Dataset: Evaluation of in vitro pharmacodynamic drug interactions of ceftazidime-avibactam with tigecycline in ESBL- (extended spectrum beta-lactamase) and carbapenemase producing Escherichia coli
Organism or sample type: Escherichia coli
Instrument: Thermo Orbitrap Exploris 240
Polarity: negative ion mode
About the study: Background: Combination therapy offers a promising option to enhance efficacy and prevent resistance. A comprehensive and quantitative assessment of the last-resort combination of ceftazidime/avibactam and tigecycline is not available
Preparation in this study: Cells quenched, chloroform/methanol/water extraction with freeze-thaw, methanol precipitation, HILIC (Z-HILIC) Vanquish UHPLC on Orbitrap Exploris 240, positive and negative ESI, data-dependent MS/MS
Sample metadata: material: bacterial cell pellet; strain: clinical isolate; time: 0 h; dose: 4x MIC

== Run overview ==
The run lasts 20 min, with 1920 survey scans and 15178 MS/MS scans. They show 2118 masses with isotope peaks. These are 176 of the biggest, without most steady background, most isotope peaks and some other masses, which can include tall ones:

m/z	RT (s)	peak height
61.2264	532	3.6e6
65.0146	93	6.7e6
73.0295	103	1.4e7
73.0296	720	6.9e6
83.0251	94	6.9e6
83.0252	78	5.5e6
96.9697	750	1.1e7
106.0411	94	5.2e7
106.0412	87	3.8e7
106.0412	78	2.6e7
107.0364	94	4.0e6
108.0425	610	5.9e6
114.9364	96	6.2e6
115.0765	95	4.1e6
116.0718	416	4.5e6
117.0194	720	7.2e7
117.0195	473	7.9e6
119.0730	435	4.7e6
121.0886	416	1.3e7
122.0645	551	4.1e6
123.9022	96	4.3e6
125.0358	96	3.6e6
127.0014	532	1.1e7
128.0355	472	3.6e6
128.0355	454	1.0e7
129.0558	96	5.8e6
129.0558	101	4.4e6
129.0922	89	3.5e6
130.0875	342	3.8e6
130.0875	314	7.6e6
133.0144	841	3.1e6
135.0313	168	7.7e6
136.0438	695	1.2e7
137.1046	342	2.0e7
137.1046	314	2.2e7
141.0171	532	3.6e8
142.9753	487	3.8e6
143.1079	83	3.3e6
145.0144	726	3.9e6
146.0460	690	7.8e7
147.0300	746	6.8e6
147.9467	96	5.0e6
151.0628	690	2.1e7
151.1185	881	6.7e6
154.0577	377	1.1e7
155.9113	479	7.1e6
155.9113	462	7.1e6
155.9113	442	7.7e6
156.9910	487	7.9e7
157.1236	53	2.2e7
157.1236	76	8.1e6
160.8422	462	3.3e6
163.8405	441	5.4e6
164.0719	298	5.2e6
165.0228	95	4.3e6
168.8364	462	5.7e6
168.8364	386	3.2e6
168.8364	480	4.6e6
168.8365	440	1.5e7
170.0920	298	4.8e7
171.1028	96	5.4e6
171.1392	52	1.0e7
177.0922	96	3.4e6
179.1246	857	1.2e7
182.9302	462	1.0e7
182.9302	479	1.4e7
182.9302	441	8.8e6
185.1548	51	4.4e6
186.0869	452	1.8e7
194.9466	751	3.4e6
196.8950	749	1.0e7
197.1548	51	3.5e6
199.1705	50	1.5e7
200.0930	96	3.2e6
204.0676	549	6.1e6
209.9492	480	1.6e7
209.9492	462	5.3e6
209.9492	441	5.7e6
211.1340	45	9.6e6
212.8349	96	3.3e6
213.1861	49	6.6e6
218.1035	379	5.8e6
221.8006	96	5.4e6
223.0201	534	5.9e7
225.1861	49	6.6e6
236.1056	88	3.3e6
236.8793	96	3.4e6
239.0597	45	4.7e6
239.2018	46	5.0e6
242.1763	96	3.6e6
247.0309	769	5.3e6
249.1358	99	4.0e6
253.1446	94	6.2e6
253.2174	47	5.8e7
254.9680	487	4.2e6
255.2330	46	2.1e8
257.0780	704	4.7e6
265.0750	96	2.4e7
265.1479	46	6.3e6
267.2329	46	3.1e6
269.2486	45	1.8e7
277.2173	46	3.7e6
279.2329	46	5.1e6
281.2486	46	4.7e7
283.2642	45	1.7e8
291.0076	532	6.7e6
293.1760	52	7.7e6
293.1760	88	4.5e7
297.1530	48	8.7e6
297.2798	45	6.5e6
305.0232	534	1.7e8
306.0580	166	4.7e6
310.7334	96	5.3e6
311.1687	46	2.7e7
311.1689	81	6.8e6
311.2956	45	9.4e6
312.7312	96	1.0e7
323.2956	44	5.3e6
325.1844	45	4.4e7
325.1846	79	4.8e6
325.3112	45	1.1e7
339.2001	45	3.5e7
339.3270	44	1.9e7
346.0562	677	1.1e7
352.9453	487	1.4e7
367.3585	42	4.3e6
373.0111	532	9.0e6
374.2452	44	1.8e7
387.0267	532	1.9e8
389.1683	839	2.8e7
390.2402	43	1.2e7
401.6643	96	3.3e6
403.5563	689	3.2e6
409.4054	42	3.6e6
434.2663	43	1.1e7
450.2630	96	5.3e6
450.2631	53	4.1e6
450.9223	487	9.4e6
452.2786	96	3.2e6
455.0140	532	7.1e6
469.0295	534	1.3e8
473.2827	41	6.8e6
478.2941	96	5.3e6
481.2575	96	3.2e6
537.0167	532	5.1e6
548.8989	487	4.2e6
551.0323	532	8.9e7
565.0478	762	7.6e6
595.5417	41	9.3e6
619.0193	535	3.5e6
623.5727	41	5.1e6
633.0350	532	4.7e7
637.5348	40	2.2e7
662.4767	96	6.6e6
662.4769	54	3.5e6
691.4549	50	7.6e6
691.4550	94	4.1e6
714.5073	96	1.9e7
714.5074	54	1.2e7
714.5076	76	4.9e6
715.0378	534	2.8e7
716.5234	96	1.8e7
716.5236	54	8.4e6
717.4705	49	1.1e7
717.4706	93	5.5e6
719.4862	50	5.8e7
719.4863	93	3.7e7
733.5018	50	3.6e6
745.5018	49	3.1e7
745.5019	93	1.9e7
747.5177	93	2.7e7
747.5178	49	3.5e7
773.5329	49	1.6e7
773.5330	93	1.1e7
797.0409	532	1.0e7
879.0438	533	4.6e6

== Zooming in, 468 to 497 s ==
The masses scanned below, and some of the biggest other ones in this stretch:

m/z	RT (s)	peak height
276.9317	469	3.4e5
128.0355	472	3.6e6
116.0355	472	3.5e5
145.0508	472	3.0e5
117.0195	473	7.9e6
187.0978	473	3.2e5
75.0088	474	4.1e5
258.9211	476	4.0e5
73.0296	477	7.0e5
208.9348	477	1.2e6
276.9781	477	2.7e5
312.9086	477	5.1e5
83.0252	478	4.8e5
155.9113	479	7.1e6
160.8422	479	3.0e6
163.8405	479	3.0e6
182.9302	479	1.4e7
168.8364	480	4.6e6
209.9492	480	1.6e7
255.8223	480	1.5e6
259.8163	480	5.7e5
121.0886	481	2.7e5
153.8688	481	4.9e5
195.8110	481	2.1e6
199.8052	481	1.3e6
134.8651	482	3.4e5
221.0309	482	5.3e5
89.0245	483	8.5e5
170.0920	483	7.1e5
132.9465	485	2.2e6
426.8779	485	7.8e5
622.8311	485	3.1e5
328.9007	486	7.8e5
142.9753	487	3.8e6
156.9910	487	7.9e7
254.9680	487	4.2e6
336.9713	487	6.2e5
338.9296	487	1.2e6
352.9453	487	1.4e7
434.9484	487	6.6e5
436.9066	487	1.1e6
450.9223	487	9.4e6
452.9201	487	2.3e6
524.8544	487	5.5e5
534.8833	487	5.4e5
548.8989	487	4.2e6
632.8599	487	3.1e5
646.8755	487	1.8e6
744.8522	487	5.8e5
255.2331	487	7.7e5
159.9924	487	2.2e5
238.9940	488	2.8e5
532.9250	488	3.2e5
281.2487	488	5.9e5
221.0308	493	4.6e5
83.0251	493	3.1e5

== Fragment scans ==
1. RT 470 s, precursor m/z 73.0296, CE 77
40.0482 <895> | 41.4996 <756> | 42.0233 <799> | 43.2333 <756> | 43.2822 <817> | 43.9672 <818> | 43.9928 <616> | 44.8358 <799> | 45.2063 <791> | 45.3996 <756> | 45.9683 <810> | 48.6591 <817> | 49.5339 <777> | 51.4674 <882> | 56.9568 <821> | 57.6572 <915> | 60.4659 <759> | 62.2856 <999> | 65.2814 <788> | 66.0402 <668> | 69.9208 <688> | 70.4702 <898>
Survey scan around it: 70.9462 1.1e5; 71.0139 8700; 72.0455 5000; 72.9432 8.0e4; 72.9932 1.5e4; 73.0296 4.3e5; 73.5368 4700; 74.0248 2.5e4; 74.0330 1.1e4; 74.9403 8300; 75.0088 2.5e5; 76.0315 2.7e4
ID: Ion formula C3H5O2-; adduct and structure open. Possibly formed in the source. Much of the strong signal is not assigned to this ion.

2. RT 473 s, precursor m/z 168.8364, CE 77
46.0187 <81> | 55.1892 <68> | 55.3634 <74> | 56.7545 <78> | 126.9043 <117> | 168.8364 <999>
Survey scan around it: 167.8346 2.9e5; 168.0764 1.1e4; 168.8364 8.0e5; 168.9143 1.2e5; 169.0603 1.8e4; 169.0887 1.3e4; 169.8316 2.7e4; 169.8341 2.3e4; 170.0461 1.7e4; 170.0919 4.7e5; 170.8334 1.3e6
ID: Likely inorganic or metal-containing ion. A better scan would help confirm this. Confidence 0.75.

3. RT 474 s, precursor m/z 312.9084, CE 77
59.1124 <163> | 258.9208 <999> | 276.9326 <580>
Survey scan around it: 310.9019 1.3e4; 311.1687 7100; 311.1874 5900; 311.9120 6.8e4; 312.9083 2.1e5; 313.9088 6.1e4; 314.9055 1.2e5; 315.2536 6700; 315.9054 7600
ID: Reads as silver adduct ion (AgC8H4N3O2S-). Confidence 0.55.

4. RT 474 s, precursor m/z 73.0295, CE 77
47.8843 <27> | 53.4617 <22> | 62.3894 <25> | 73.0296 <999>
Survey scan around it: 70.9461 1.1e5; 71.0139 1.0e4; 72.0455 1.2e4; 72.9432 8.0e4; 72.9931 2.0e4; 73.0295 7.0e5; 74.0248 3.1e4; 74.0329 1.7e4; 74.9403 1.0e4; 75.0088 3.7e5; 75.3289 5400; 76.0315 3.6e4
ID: Ion formula probably C3H5O2-. A better scan would help confirm this.

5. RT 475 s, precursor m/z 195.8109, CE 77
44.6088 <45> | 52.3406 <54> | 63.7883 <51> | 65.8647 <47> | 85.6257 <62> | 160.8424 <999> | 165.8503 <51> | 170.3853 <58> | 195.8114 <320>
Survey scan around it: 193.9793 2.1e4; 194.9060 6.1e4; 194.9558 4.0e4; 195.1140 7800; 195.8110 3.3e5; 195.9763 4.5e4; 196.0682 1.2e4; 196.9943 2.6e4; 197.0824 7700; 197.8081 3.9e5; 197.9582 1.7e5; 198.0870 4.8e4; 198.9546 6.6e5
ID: Likely inorganic or metal-containing ion. A better scan would help confirm this. Confidence 0.78.

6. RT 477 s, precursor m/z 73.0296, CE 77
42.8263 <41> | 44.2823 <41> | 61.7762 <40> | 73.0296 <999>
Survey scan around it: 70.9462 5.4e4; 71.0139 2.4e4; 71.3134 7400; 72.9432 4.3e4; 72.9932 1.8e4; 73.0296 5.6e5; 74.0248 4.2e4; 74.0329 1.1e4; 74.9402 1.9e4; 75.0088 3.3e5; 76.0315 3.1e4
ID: Ion formula C3H5O2-; adduct and structure open. A better scan would help confirm this.

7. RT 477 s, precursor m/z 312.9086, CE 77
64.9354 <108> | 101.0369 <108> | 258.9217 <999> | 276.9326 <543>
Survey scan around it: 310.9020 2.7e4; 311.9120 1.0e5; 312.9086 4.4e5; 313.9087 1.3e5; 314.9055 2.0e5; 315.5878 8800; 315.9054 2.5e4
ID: Likely inorganic or metal-containing ion. Confidence 0.80.

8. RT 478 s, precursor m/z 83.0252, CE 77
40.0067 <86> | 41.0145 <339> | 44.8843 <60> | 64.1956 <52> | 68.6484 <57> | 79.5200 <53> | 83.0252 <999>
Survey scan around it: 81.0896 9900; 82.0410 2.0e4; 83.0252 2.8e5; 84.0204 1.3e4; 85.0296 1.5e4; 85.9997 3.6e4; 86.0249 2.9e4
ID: C3H3N2O-; most likely C3H4N2O as [M-H]-. No structure assigned. Confidence 0.98.
Possible structures for C3H4N2O [M-H]- (probability):
N-cyanoacetamide, CC(=O)NC#N, p=45%
none of these, p=55%

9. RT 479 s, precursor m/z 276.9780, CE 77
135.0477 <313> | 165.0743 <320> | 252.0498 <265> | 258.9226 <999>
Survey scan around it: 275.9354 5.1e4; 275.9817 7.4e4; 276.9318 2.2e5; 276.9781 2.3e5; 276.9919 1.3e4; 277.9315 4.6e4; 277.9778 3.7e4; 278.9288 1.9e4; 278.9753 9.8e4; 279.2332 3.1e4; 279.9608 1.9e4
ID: Likely inorganic or metal-containing ion. A better scan would help confirm this. Confidence 0.78.

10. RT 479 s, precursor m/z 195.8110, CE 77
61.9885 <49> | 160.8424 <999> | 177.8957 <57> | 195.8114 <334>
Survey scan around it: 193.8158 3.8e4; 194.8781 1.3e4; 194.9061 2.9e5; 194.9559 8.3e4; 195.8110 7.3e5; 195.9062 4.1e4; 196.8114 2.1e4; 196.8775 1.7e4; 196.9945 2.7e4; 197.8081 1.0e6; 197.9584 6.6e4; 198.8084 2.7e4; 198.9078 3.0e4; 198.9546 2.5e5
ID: Likely inorganic or metal-containing ion. Confidence 0.65.

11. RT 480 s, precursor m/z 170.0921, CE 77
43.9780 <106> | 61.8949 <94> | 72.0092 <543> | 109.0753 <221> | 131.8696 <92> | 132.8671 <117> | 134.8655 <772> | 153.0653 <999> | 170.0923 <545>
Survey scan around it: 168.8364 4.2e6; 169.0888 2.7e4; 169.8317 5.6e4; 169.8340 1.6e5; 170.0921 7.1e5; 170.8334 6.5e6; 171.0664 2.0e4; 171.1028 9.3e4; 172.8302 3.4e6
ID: Precursor loses NH3 to 153.0653.

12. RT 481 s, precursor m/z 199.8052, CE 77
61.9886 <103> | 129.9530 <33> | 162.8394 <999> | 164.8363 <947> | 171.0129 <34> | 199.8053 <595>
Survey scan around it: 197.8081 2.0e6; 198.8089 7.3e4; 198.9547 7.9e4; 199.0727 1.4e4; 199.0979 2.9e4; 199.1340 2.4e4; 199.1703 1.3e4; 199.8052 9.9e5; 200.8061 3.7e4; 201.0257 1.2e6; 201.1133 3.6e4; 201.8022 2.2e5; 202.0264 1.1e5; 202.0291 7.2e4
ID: Likely inorganic or metal-containing ion. Confidence 0.80.

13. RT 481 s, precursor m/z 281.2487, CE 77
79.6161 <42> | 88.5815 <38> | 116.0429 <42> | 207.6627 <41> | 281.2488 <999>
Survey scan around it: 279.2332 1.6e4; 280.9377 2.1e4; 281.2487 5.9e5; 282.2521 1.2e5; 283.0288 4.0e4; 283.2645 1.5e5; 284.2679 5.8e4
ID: Ion formula probably C18H33O2-. A better scan would help confirm this.

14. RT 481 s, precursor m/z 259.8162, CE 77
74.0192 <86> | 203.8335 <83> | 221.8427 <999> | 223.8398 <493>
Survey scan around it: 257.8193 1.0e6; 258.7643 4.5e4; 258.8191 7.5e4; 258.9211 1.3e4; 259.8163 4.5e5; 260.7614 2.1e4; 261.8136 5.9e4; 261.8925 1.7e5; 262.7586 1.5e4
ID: Likely inorganic or metal-containing ion. Confidence 0.80.

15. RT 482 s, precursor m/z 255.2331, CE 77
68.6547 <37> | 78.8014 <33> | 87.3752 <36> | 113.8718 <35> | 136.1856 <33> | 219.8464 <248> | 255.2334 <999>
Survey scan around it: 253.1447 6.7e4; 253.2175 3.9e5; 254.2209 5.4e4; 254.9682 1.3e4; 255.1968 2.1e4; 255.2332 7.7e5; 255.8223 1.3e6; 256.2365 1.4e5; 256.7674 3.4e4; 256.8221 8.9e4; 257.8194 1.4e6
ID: Ion formula C16H31O2-; adduct and structure open. A better scan would help confirm this.

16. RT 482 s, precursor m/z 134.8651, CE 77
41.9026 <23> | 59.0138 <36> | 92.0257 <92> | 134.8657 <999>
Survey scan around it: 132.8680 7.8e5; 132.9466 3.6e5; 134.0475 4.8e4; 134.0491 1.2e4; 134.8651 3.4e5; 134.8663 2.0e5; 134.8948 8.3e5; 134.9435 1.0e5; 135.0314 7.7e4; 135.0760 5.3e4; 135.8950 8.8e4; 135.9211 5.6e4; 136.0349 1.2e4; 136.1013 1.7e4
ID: Likely inorganic or metal-containing ion. A better scan would help confirm this. Confidence 0.78. The spectrum may be mixed.

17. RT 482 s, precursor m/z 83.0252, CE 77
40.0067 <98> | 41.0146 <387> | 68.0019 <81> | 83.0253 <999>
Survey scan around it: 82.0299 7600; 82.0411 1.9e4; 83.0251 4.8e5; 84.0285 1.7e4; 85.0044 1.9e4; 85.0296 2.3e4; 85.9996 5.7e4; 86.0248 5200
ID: C3H3N2O-; most likely C3H4N2O as [M-H]-. No structure assigned. Confidence 0.99.
Possible structures for C3H4N2O [M-H]- (probability):
N-cyanoacetamide, CC(=O)NC#N, p=43%
none of these, p=57%
Fragment ions:
68.0019 C2N2O-•
83.0253 C3H3N2O- (precursor)

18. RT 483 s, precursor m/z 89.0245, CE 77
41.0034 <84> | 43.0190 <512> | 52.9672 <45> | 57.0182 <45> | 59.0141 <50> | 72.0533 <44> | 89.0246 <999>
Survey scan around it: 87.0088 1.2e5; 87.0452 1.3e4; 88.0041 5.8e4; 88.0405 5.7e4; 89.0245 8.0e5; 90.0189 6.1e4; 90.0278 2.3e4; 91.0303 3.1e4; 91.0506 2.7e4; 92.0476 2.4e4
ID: Ion formula C3H5O3-; adduct and structure open. Confidence 1.00.
Fragment ions:
41.0034 C2HO- (loss of CH4O2)
43.0190 C2H3O- (loss of CH2O2)
59.0141 C2H3O2- (loss of CH2O)
89.0246 C3H5O3- (precursor)

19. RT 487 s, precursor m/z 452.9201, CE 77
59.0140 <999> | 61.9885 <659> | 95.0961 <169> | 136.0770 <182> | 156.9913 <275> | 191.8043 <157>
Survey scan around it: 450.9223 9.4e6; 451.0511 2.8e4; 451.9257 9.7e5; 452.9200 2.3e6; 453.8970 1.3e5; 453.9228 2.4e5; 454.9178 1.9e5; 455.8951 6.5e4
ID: Unassigned.

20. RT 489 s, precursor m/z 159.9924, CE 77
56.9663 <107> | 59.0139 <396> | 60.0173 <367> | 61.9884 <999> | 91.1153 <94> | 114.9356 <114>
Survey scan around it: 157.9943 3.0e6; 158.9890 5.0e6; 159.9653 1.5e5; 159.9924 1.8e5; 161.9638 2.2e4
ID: Precursor loses C2H7N to 114.9356.

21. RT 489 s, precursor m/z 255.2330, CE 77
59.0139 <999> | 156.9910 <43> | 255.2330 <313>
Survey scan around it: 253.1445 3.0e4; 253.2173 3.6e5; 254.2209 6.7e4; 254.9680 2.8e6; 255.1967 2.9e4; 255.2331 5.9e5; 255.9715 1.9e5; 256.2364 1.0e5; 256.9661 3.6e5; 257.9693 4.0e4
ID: C16H31O2-; most likely C16H32O2 as [M-H]-. No structure assigned. Confidence 0.94. Class: Fatty Acyls.
Fragment ions:
59.0139 C2H3O2- (loss of C14H28)
255.2330 C16H31O2- (precursor)

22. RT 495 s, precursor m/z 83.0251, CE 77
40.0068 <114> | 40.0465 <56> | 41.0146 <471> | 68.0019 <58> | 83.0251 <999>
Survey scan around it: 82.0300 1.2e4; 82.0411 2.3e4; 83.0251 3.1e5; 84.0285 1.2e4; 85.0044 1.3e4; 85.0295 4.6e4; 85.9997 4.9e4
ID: C3H3N2O-; most likely C3H4N2O as [M-H]-. No structure assigned. Confidence 0.99.
Possible structures for C3H4N2O [M-H]- (probability):
N-cyanoacetamide, CC(=O)NC#N, p=43%
none of these, p=57%
Fragment ions:
68.0019 C2N2O-•
83.0251 C3H3N2O- (precursor)

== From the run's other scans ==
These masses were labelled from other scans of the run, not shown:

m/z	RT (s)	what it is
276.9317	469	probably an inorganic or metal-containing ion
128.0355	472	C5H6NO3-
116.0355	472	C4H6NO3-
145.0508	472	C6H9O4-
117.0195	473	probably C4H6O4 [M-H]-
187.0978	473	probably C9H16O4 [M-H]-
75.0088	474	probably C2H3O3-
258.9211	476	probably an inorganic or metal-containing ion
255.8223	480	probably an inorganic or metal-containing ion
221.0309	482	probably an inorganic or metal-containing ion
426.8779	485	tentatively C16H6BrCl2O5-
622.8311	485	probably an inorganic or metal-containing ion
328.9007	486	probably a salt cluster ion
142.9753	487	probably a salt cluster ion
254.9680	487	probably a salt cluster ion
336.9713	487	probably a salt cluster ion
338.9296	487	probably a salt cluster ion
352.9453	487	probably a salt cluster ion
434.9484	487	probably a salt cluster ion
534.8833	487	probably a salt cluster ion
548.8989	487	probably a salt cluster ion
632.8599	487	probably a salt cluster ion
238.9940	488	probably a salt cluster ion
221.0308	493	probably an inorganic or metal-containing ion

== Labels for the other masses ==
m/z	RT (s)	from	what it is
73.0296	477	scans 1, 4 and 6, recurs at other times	probably C3H5O2- (the spectrum may be mixed) (perhaps background, or a peak's tail)
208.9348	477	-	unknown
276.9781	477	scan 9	probably an inorganic or metal-containing ion
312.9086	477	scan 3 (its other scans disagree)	probably a silver adduct ion
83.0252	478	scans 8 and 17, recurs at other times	probably C3H4N2O [M-H]- (perhaps background, or a peak's tail)
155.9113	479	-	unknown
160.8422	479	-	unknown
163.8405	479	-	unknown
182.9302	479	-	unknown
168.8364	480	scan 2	probably an inorganic or metal-containing ion
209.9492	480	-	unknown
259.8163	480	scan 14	probably an inorganic or metal-containing ion
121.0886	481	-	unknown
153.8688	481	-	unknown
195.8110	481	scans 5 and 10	probably an inorganic or metal-containing ion
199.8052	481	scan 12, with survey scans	probably an isotope peak of 197.8081
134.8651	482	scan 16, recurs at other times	probably an inorganic or metal-containing ion (perhaps background, or a peak's tail)
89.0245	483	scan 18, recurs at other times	C3H5O3- (perhaps background, or a peak's tail)
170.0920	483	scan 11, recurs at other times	unknown (perhaps background, or a peak's tail)
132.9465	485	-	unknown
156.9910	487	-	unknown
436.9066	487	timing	probably [M+HCOO]- of the molecule that gives 426.8779 (tentatively C16H6BrClO5)
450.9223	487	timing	probably [M+CH3COO]- of the molecule that gives 426.8779 (tentatively C16H6BrClO5)
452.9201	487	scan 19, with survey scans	probably an isotope peak of 450.9223
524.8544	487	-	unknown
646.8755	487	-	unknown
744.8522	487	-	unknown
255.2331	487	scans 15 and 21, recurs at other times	probably C16H32O2 [M-H]- (perhaps background, or a peak's tail)
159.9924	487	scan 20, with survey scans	probably an isotope peak of 156.9910
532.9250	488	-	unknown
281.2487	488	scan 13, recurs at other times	tentatively C18H33O2- (perhaps background, or a peak's tail)
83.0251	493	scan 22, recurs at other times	probably C3H4N2O [M-H]- (perhaps background, or a peak's tail)

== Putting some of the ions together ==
- At 485 s, 3 masses probably come from one molecule, C16H6BrClO5: 426.8779 [M+Cl]-, 436.9066 [M+HCOO]- and 450.9223 [M+CH3COO]-.